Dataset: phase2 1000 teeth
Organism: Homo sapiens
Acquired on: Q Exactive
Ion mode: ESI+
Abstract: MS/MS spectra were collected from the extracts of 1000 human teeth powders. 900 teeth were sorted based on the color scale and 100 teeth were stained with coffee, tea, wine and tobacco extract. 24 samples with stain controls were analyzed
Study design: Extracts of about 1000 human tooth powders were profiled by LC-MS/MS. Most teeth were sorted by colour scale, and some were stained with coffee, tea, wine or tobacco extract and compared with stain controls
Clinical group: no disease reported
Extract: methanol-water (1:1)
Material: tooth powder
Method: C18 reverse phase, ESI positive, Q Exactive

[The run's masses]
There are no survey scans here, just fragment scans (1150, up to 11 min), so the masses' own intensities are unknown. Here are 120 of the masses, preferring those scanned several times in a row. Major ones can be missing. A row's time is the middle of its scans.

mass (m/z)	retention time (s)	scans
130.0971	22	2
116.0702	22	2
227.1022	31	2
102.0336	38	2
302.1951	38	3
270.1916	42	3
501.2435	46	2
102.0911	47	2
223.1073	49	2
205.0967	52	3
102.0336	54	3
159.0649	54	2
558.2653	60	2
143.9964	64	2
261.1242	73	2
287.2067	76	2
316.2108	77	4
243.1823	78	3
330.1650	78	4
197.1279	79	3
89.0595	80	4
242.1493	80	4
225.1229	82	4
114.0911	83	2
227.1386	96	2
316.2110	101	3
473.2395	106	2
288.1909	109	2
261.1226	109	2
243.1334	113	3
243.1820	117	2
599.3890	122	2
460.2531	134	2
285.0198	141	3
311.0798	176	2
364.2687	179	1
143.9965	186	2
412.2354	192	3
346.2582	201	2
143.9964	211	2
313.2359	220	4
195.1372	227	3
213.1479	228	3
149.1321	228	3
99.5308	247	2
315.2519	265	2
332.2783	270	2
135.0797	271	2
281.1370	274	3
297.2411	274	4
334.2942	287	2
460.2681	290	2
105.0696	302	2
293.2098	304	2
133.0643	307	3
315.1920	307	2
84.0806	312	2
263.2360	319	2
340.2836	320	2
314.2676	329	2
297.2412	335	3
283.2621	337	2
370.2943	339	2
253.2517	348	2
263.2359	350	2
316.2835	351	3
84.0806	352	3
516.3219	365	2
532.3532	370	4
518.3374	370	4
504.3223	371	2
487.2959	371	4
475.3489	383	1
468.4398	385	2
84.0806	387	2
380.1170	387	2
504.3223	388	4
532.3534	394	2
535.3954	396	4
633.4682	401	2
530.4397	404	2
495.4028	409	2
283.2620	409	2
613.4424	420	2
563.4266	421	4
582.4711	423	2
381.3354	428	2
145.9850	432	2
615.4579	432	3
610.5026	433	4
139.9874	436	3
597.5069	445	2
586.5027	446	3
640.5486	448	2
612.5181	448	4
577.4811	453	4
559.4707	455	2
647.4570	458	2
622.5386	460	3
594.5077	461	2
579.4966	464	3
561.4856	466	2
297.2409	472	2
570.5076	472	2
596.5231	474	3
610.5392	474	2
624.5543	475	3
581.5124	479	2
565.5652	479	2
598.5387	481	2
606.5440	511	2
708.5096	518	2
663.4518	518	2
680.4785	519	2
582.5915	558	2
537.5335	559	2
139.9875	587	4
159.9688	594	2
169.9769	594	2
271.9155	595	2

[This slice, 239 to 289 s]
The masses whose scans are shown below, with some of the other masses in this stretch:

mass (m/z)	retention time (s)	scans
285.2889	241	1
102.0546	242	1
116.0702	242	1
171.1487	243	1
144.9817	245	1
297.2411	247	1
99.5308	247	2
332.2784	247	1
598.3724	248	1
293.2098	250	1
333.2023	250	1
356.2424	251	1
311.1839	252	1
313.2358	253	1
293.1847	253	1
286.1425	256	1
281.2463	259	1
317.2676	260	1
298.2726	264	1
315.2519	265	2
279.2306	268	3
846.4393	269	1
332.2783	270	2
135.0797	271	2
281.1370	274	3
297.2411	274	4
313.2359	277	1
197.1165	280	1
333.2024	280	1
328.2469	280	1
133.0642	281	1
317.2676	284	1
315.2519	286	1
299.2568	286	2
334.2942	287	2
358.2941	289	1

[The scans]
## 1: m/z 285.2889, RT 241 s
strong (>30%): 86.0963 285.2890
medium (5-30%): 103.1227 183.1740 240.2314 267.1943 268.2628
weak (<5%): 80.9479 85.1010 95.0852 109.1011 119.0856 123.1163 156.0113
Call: Likely formula C17H36N2O ([M+H]+, ion C17H37N2O+). Estimated probability 0.88.
Assigned peaks: 285.2890 = C17H37N2O+ precursor; 268.2628 = C17H34NO+ (NH3 lost); 240.2314 = C15H30NO+ (C2H7N lost); 183.1740 = C12H23O+; 103.1227 = C5H15N2+; 95.0852 = C7H11+; 86.0963 = C5H12N+

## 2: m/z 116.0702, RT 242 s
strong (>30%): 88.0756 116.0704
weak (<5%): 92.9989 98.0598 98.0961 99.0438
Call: The ion is C5H10NO2+. Estimated probability 1.00.
Assigned peaks: 116.0704 = C5H10NO2+ precursor; 98.0598 = C5H8NO+ (H2O lost); 88.0756 = C4H10NO+ (CO lost)

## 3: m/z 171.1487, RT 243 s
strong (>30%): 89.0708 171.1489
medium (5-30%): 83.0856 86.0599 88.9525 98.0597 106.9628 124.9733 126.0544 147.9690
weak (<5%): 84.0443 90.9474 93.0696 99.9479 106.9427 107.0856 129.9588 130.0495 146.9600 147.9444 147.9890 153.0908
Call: Likely formula C9H18N2O ([M+H]+, ion C9H19N2O+). Estimated probability 0.93.
Structure candidates for C9H18N2O [M+H]+, most likely first: 2-amino-N-cyclohexylpropanamide, CC(N)C(=O)NC1CCCCC1: 0.14; 1-Cyclohexyl-3-ethylurea, CCNC(=O)NC1CCCCC1: 0.06; not listed: 0.80
Assigned peaks: 171.1489 = C9H19N2O+ precursor; 98.0597 = C5H8NO+ (C4H11N lost); 89.0708 = C3H9N2O+ (C6H10 lost); 86.0599 = C4H8NO+ (C5H11N lost); 83.0856 = C6H11+ (C3H8N2O lost)

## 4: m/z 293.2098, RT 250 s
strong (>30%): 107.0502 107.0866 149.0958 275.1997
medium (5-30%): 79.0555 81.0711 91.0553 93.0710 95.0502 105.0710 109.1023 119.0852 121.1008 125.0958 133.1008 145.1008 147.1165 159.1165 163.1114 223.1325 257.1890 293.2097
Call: The ion is C18H29O3+. Estimated probability 1.00.
Assigned peaks: 293.2097 = C18H29O3+ precursor; 275.1997 = C18H27O2+ (H2O lost); 257.1890 = C18H25O+ (2 H2O lost); 223.1325 = C13H19O3+ (C5H10 lost); 163.1114 = C11H15O+; 159.1165 = C12H15+; 149.0958 = C10H13O+; 147.1165 = C11H15+; 145.1008 = C11H13+; 133.1008 = C10H13+; 125.0958 = C8H13O+; 121.1008 = C9H13+; 119.0852 = C9H11+

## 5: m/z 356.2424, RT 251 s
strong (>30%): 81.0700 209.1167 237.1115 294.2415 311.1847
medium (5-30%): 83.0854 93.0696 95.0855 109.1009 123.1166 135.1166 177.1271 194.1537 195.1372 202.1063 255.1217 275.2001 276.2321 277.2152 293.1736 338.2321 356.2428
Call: Best ion formula, uncertain: C19H34NO5+. Estimated probability 0.82.
Structure candidates, most likely first: Dodecyl gallate, CCCCCCCCCCCCOC(=O)c1cc(O)c(O)c(O)c1 as [M+NH4]+: 0.08; CCCCCC(O)C=CC=C(CCCCCCCC(=O)OC)[N+](=O)[O-] as [M+H]+: 0.04; not listed: 0.88
Assigned peaks: 356.2428 = C19H34NO5+ precursor; 338.2321 = C19H32NO4+ (H2O lost); 311.1847 = C17H27O5+ (C2H7N lost); 294.2415 = C18H32NO2+ (CH2O3 lost); 293.1736 = C17H25O4+; 277.2152 = C18H29O2+ (CH5NO3 lost); 276.2321 = C18H30NO+ (CH4O4 lost); 275.2001 = C18H27O2+; 255.1217 = C13H19O5+; 209.1167 = C12H17O3+; 202.1063 = C9H16NO4+; 195.1372 = C12H19O2+; 194.1537 = C12H20NO+; 177.1271 = C12H17O+; 135.1166 = C10H15+; 123.1166 = C9H15+; 109.1009 = C8H13+; 95.0855 = C7H11+; 93.0696 = C7H9+; 83.0854 = C6H11+; 81.0700 = C6H9+

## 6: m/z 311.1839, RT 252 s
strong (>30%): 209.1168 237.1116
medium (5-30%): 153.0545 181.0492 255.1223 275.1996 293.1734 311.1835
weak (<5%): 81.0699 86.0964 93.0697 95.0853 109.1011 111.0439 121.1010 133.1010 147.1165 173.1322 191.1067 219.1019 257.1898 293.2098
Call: Best ion formula, uncertain: C17H27O5+. Estimated probability 0.83.
Assigned peaks: 311.1835 = C17H27O5+ precursor; 293.1734 = C17H25O4+ (H2O lost); 255.1223 = C13H19O5+ (C4H8 lost); 237.1116 = C13H17O4+ (C4H10O lost); 209.1168 = C12H17O3+; 181.0492 = C9H9O4+; 153.0545 = C8H9O3+; 111.0439 = C6H7O2+

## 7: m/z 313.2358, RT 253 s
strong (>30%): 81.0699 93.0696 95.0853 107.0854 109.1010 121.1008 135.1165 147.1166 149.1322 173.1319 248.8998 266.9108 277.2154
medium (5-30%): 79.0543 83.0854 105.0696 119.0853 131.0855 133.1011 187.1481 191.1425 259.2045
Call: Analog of PGE1 alcohol (CCCCCC(O)C=CC1C(O)CC(=O)C1CCCCCCCO); mass difference -28.0313, -C2H4. Formula C18H32O4, [M+H]+. The scaffold is a hypothesis.
Assigned peaks: 277.2154 = C18H29O2+ (2 H2O lost); 259.2045 = C18H27O+ (3 H2O lost); 149.1322 = C11H17+; 147.1166 = C11H15+; 135.1165 = C10H15+; 133.1011 = C10H13+; 131.0855 = C10H11+; 121.1008 = C9H13+; 119.0853 = C9H11+; 109.1010 = C8H13+; 107.0854 = C8H11+; 105.0696 = C8H9+; 95.0853 = C7H11+; 93.0696 = C7H9+; 83.0854 = C6H11+; 81.0699 = C6H9+; 79.0543 = C6H7+

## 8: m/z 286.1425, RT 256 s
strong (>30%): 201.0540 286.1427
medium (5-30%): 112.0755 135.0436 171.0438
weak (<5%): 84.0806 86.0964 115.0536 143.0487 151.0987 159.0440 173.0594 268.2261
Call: [M+H]+, C17H19NO3, O=C(C=CC=Cc1ccc2c(c1)OCO2)N1CCCCC1, Piperine [level 2] No standard was run, so an isomer is possible. Compound class: Alkaloids and derivatives.
Assigned peaks: 286.1427 = C17H20NO3+ precursor; 201.0540 = C12H9O3+ (piece *C(=O)C=CC=Cc1ccc2c(c1)OCO2); 173.0594 = C11H9O2+ (piece *C=CC=Cc1ccc2c(c1)OCO2); 171.0438 = C11H7O2+; 159.0440 = C10H7O2+; 143.0487 = C10H7O+; 135.0436 = C8H7O2+; 115.0536 = C9H7+; 112.0755 = C6H10NO+ (piece *C(=O)N1CCCCC1); 86.0964 = C5H12N+ (piece *N1CCCCC1); 84.0806 = C5H10N+ tetrahydropyridinium (piperidine type)

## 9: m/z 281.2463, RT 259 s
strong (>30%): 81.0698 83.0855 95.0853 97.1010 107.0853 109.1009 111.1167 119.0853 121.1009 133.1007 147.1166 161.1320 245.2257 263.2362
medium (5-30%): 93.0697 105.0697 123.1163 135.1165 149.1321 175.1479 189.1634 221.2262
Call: Likely formula C18H32O2 ([M+H]+, ion C18H33O2+). Estimated probability 0.82. Likely class: Fatty Acyls.
Assigned peaks: 263.2362 = C18H31O+ (H2O lost); 245.2257 = C18H29+ (2 H2O lost); 221.2262 = C16H29+ (C2H4O2 lost); 149.1321 = C11H17+; 147.1166 = C11H15+; 135.1165 = C10H15+; 133.1007 = C10H13+; 123.1163 = C9H15+; 121.1009 = C9H13+; 119.0853 = C9H11+; 111.1167 = C8H15+; 109.1009 = C8H13+; 107.0853 = C8H11+; 105.0697 = C8H9+; 97.1010 = C7H13+; 95.0853 = C7H11+; 93.0697 = C7H9+; 83.0855 = C6H11+; 81.0698 = C6H9+

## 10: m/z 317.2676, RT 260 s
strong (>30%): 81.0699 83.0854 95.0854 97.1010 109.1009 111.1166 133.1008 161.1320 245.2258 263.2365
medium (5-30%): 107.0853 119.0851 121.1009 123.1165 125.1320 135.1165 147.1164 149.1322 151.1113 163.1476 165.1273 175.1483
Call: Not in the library, but it fragments like 8-hydroxy-8-(3-octyloxiran-2-yl)octanoic acid (CCCCCCCCC1OC1C(O)CCCCCCC(=O)O) offset by +2.0157 = +H2. Ion C18H37O4+, neutral C18H36O4. The scaffold is a hypothesis.
Assigned peaks: 263.2365 = C18H31O+ (3 H2O lost); 245.2258 = C18H29+; 165.1273 = C11H17O+; 163.1476 = C12H19+; 161.1320 = C12H17+; 151.1113 = C10H15O+; 149.1322 = C11H17+; 147.1164 = C11H15+; 135.1165 = C10H15+; 133.1008 = C10H13+; 125.1320 = C9H17+; 123.1165 = C9H15+; 121.1009 = C9H13+; 119.0851 = C9H11+; 111.1166 = C8H15+; 109.1009 = C8H13+; 107.0853 = C8H11+; 97.1010 = C7H13+; 95.0854 = C7H11+; 83.0854 = C6H11+; 81.0699 = C6H9+

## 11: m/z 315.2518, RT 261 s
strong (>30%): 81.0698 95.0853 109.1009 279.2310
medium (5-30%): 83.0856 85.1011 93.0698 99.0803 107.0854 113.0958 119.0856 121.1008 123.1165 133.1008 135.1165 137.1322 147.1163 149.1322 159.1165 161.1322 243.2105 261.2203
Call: Likely formula C18H34O4 ([M+H]+, ion C18H35O4+). Estimated probability 0.81.
Structure candidates for C18H34O4 [M+H]+, most likely first: 18-hydroxy-(9,10)-epoxy-octadecanoate, O=C(O)CCCCCCCC1OC1CCCCCCCCO: 0.10; not listed: 0.90
Assigned peaks: 279.2310 = C18H31O2+ (2 H2O lost); 261.2203 = C18H29O+ (3 H2O lost); 243.2105 = C18H27+; 161.1322 = C12H17+; 159.1165 = C12H15+; 149.1322 = C11H17+; 147.1163 = C11H15+; 137.1322 = C10H17+; 135.1165 = C10H15+; 133.1008 = C10H13+; 123.1165 = C9H15+; 121.1008 = C9H13+; 119.0856 = C9H11+; 113.0958 = C7H13O+; 109.1009 = C8H13+; 107.0854 = C8H11+; 99.0803 = C6H11O+; 95.0853 = C7H11+; 93.0698 = C7H9+; 85.1011 = C6H13+; 83.0856 = C6H11+; 81.0698 = C6H9+

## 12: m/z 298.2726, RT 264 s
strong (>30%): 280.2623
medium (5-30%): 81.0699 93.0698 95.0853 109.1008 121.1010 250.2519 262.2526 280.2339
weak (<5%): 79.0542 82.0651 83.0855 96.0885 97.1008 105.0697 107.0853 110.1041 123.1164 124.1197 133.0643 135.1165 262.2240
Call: Likely formula C18H35NO2 ([M+H]+, ion C18H36NO2+). Estimated probability 0.85.
Assigned peaks: 280.2623 = C18H34NO+ (H2O lost); 262.2526 = C18H32N+ (2 H2O lost); 250.2519 = C17H32N+ (CH4O2 lost); 121.1010 = C9H13+; 109.1008 = C8H13+; 95.0853 = C7H11+; 93.0698 = C7H9+; 83.0855 = C6H11+; 81.0699 = C6H9+

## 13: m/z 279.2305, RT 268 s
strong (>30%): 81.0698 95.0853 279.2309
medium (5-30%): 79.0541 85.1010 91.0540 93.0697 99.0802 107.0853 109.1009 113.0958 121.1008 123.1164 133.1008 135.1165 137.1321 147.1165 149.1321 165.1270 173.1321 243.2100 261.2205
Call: The ion is C18H31O2+. Estimated probability 1.00.
Assigned peaks: 279.2309 = C18H31O2+ precursor; 261.2205 = C18H29O+ (H2O lost); 243.2100 = C18H27+ (2 H2O lost); 165.1270 = C11H17O+; 149.1321 = C11H17+; 147.1165 = C11H15+; 137.1321 = C10H17+; 135.1165 = C10H15+; 133.1008 = C10H13+; 123.1164 = C9H15+; 121.1008 = C9H13+; 113.0958 = C7H13O+; 109.1009 = C8H13+; 107.0853 = C8H11+; 99.0802 = C6H11O+; 95.0853 = C7H11+; 93.0697 = C7H9+; 91.0540 = C7H7+; 85.1010 = C6H13+; 81.0698 = C6H9+; 79.0541 = C6H7+

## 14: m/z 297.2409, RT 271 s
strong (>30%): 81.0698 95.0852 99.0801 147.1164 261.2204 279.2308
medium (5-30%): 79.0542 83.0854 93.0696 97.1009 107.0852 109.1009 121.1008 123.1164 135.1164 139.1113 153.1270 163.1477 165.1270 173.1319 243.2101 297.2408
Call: The ion is C18H33O3+. Estimated probability 1.00.
Assigned peaks: 297.2408 = C18H33O3+ precursor; 279.2308 = C18H31O2+ (H2O lost); 261.2204 = C18H29O+ (2 H2O lost); 243.2101 = C18H27+ (3 H2O lost); 165.1270 = C11H17O+; 163.1477 = C12H19+; 153.1270 = C10H17O+; 147.1164 = C11H15+; 139.1113 = C9H15O+; 135.1164 = C10H15+; 123.1164 = C9H15+; 121.1008 = C9H13+; 109.1009 = C8H13+; 107.0852 = C8H11+; 99.0801 = C6H11O+; 97.1009 = C7H13+; 95.0852 = C7H11+; 93.0696 = C7H9+; 83.0854 = C6H11+; 81.0698 = C6H9+; 79.0542 = C6H7+

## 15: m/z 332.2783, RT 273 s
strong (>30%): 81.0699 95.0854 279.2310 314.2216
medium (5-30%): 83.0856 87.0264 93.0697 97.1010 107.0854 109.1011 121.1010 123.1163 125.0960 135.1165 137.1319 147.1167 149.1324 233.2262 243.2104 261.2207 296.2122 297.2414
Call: Appears at about the same time as scan 11, and the two masses fit one molecule, C18H34O4, as [M+H]+ there and [M+NH4]+ here. So this ion is probably C18H38NO4+.
Assigned peaks: 297.2414 = C18H33O3+ (H2O + NH3 lost); 279.2310 = C18H31O2+ (2 H2O + NH3 lost); 261.2207 = C18H29O+; 243.2104 = C18H27+; 233.2262 = C17H29+; 149.1324 = C11H17+; 147.1167 = C11H15+; 137.1319 = C10H17+; 135.1165 = C10H15+; 125.0960 = C8H13O+; 123.1163 = C9H15+; 121.1010 = C9H13+; 109.1011 = C8H13+; 107.0854 = C8H11+; 97.1010 = C7H13+; 95.0854 = C7H11+; 93.0697 = C7H9+; 83.0856 = C6H11+; 81.0699 = C6H9+

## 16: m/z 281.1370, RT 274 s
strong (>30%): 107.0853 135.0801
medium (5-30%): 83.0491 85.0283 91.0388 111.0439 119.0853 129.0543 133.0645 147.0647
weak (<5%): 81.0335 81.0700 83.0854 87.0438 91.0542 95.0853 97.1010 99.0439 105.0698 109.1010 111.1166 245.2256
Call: The ion is C15H21O5+. Estimated probability 0.99.
Structure candidates for C15H22O6 [M+H-H2O]+, most likely first: Cc1ccc(C2OC(CO)C(O)C(C(O)CO)O2)cc1C: 0.09; Cc1ccc(C2OCC(O)C(C(O)C(O)CO)O2)c(C)c1: 0.05; not listed: 0.86
Assigned peaks: 147.0647 = C6H11O4+; 135.0801 = C9H11O+; 133.0645 = C9H9O+; 129.0543 = C6H9O3+; 119.0853 = C9H11+; 111.0439 = C6H7O2+; 107.0853 = C8H11+; 91.0388 = C3H7O3+; 85.0283 = C4H5O2+; 83.0491 = C5H7O+

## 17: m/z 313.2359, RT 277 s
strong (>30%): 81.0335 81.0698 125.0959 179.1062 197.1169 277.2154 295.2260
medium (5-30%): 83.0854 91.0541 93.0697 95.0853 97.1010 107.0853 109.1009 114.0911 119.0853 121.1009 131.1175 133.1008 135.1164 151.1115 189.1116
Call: The ion is C18H33O4+. Estimated probability 1.00.
Assigned peaks: 295.2260 = C18H31O3+ (H2O lost); 277.2154 = C18H29O2+ (2 H2O lost); 197.1169 = C11H17O3+; 189.1116 = C9H17O4+; 151.1115 = C10H15O+; 135.1164 = C10H15+; 133.1008 = C10H13+; 125.0959 = C8H13O+; 121.1009 = C9H13+; 119.0853 = C9H11+; 109.1009 = C8H13+; 107.0853 = C8H11+; 97.1010 = C7H13+; 95.0853 = C7H11+; 93.0697 = C7H9+; 91.0541 = C7H7+; 83.0854 = C6H11+; 81.0698 = C6H9+; 81.0335 = C5H5O+

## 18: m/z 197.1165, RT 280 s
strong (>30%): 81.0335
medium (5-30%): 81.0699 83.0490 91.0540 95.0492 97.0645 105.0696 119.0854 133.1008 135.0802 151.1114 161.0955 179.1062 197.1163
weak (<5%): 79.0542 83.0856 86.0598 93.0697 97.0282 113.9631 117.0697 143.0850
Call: The ion is C11H17O3+. Estimated probability 1.00.
Assigned peaks: 197.1163 = C11H17O3+ precursor; 179.1062 = C11H15O2+ (H2O lost); 161.0955 = C11H13O+ (2 H2O lost); 151.1114 = C10H15O+ (CH2O2 lost); 135.0802 = C9H11O+ (C2H6O2 lost); 133.1008 = C10H13+ (CH2O2 + H2O lost); 119.0854 = C9H11+ (C2H6O3 lost); 105.0696 = C8H9+ (C3H8O3 lost); 97.0645 = C6H9O+; 95.0492 = C6H7O+; 91.0540 = C7H7+; 83.0856 = C6H11+; 83.0490 = C5H7O+; 81.0699 = C6H9+; 81.0335 = C5H5O+; 79.0542 = C6H7+

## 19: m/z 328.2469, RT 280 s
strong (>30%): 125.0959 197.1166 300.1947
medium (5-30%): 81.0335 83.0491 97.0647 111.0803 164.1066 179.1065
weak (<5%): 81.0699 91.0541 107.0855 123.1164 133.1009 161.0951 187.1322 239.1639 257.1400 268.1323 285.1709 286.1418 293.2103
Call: Likely formula C18H30O4 ([M+NH4]+, ion C18H34NO4+). Estimated probability 0.91.
Assigned peaks: 197.1166 = C11H17O3+; 179.1065 = C11H15O2+; 164.1066 = C10H14NO+; 125.0959 = C8H13O+; 123.1164 = C9H15+; 111.0803 = C7H11O+; 107.0855 = C8H11+; 97.0647 = C6H9O+; 83.0491 = C5H7O+; 81.0699 = C6H9+; 81.0335 = C5H5O+

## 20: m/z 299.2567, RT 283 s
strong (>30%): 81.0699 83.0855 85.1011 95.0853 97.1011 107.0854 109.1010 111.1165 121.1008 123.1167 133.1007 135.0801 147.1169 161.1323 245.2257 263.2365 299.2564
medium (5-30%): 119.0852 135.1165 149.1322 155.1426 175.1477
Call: The ion is C18H35O3+. Estimated probability 1.00.
Assigned peaks: 299.2564 = C18H35O3+ precursor; 263.2365 = C18H31O+ (2 H2O lost); 245.2257 = C18H29+ (3 H2O lost); 161.1323 = C12H17+; 155.1426 = C10H19O+; 149.1322 = C11H17+; 147.1169 = C11H15+; 135.1165 = C10H15+; 135.0801 = C9H11O+; 133.1007 = C10H13+; 123.1167 = C9H15+; 121.1008 = C9H13+; 119.0852 = C9H11+; 111.1165 = C8H15+; 109.1010 = C8H13+; 107.0854 = C8H11+; 97.1011 = C7H13+; 95.0853 = C7H11+; 85.1011 = C6H13+; 83.0855 = C6H11+; 81.0699 = C6H9+

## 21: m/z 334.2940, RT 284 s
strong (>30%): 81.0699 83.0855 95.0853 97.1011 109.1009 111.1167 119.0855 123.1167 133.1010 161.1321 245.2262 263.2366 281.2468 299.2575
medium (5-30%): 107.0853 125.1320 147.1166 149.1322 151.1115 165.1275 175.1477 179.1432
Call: [M+NH4]+ of C18H36O4; probably 9,10-Dihydroxystearic acid, CCCCCCCCC(O)C(O)CCCCCCCC(=O)O or a near isomer. Estimated probability 0.88. Likely class: Fatty Acyls.
Structure candidates for C18H36O4 [M+NH4]+, most likely first: 9,10-Dihydroxystearic acid, CCCCCCCCC(O)C(O)CCCCCCCC(=O)O: 0.47; 9,18-dihydroxyoctadecanoic acid, O=C(O)CCCCCCCC(O)CCCCCCCCCO: 0.05; 10,11-dihydroxy stearic acid, CCCCCCCC(O)C(O)CCCCCCCCC(=O)O: 0.04; 10,18-dihydroxyoctadecanoic acid, O=C(O)CCCCCCCCC(O)CCCCCCCCO: 0.04; 8,10-dihydroxyoctadecanoic acid, CCCCCCCCC(O)CC(O)CCCCCCC(=O)O: 0.03; not listed: 0.37
Assigned peaks: 299.2575 = C18H35O3+ (H2O + NH3 lost); 281.2468 = C18H33O2+ (2 H2O + NH3 lost); 263.2366 = C18H31O+; 245.2262 = C18H29+; 179.1432 = C12H19O+; 175.1477 = C13H19+; 165.1275 = C11H17O+; 161.1321 = C12H17+; 151.1115 = C10H15O+; 149.1322 = C11H17+; 147.1166 = C11H15+; 133.1010 = C10H13+; 125.1320 = C9H17+; 123.1167 = C9H15+; 119.0855 = C9H11+; 111.1167 = C8H15+; 109.1009 = C8H13+; 107.0853 = C8H11+; 97.1011 = C7H13+; 95.0853 = C7H11+; 83.0855 = C6H11+; 81.0699 = C6H9+

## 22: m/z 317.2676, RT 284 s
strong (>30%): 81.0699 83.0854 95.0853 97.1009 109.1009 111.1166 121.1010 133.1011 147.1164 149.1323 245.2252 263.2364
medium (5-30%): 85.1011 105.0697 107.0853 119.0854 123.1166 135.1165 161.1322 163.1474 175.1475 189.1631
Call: Appears at about the same time as scan 21, and together they fit one molecule, C18H36O4, as [M+NH4]+ there and [M+H]+ here. That would make the ion C18H37O4+.
Assigned peaks: 263.2364 = C18H31O+ (3 H2O lost); 245.2252 = C18H29+; 163.1474 = C12H19+; 161.1322 = C12H17+; 149.1323 = C11H17+; 147.1164 = C11H15+; 135.1165 = C10H15+; 133.1011 = C10H13+; 123.1166 = C9H15+; 121.1010 = C9H13+; 119.0854 = C9H11+; 111.1166 = C8H15+; 109.1009 = C8H13+; 107.0853 = C8H11+; 105.0697 = C8H9+; 97.1009 = C7H13+; 95.0853 = C7H11+; 85.1011 = C6H13+; 83.0854 = C6H11+; 81.0699 = C6H9+

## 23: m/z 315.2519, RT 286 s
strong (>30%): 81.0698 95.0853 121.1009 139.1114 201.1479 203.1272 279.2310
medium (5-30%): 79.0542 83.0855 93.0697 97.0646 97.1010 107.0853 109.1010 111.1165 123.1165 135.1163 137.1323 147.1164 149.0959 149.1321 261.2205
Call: Likely formula C18H34O4 ([M+H]+, ion C18H35O4+). Estimated probability 0.92.
Assigned peaks: 279.2310 = C18H31O2+ (2 H2O lost); 261.2205 = C18H29O+ (3 H2O lost); 203.1272 = C10H19O4+; 201.1479 = C11H21O3+; 149.1321 = C11H17+; 149.0959 = C10H13O+; 147.1164 = C11H15+; 139.1114 = C9H15O+; 137.1323 = C10H17+; 135.1163 = C10H15+; 123.1165 = C9H15+; 121.1009 = C9H13+; 111.1165 = C8H15+; 109.1010 = C8H13+; 107.0853 = C8H11+; 97.1010 = C7H13+; 97.0646 = C6H9O+; 95.0853 = C7H11+; 93.0697 = C7H9+; 83.0855 = C6H11+; 81.0698 = C6H9+; 79.0542 = C6H7+

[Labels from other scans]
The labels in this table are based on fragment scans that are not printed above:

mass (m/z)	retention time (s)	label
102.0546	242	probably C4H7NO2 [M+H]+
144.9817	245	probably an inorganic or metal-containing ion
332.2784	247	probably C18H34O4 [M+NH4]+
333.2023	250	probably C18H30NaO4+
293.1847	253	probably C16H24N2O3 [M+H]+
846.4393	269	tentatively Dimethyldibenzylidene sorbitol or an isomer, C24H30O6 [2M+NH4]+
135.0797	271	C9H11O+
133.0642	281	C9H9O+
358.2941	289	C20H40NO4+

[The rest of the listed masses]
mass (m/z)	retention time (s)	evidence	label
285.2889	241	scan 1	probably C17H36N2O [M+H]+
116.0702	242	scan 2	C5H10NO2+
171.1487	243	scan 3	probably C9H18N2O [M+H]+
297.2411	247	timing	probably [M+H-H2O]+ of the molecule that gives 332.2784 (C18H34O4)
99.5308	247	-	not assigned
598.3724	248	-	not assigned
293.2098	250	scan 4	C18H29O3+
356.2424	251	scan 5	tentatively C19H34NO5+
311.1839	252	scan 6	tentatively C17H27O5+
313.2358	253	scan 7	probably C18H32O4 [M+H]+
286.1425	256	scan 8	putatively Piperine, C17H19NO3 [M+H]+
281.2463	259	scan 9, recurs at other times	probably C18H32O2 [M+H]+ (perhaps background, or a peak's tail)
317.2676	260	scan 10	C18H37O4+
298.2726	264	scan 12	probably C18H35NO2 [M+H]+
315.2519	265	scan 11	probably C18H34O4 [M+H]+
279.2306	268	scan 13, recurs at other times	C18H31O2+ (perhaps background, or a peak's tail)
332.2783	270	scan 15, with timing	probably [M+NH4]+ of the molecule that gives 315.2519 (C18H34O4)
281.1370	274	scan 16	C15H21O5+
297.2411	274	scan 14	C18H33O3+
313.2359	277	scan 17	C18H33O4+
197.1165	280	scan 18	C11H17O3+
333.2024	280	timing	probably [M+Na]+ of the molecule that gives 328.2469 (C18H30O4)
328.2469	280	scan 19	probably C18H30O4 [M+NH4]+
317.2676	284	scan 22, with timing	probably [M+H]+ of the molecule that gives 334.2942 (likely 9,10-Dihydroxystearic acid or an isomer)
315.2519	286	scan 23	probably C18H34O4 [M+H]+
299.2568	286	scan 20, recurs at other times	C18H35O3+ (perhaps background, or a peak's tail)
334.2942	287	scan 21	likely 9,10-Dihydroxystearic acid or an isomer, C18H36O4 [M+NH4]+

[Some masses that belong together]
- At 247 s, 2 masses probably come from one molecule, C18H34O4: 332.2784 [M+NH4]+ and 297.2411 [M+H-H2O]+.
- At 265 s, 2 masses probably come from one molecule, C18H34O4: 315.2519 [M+H]+ and 332.2783 [M+NH4]+.
- At 280 s, 2 masses probably come from one molecule, C18H30O4: 328.2469 [M+NH4]+ and 333.2024 [M+Na]+.
- At 287 s, 2 masses probably come from one molecule, likely 9,10-Dihydroxystearic acid or an isomer (C18H36O4): 334.2942 [M+NH4]+ and 317.2676 [M+H]+.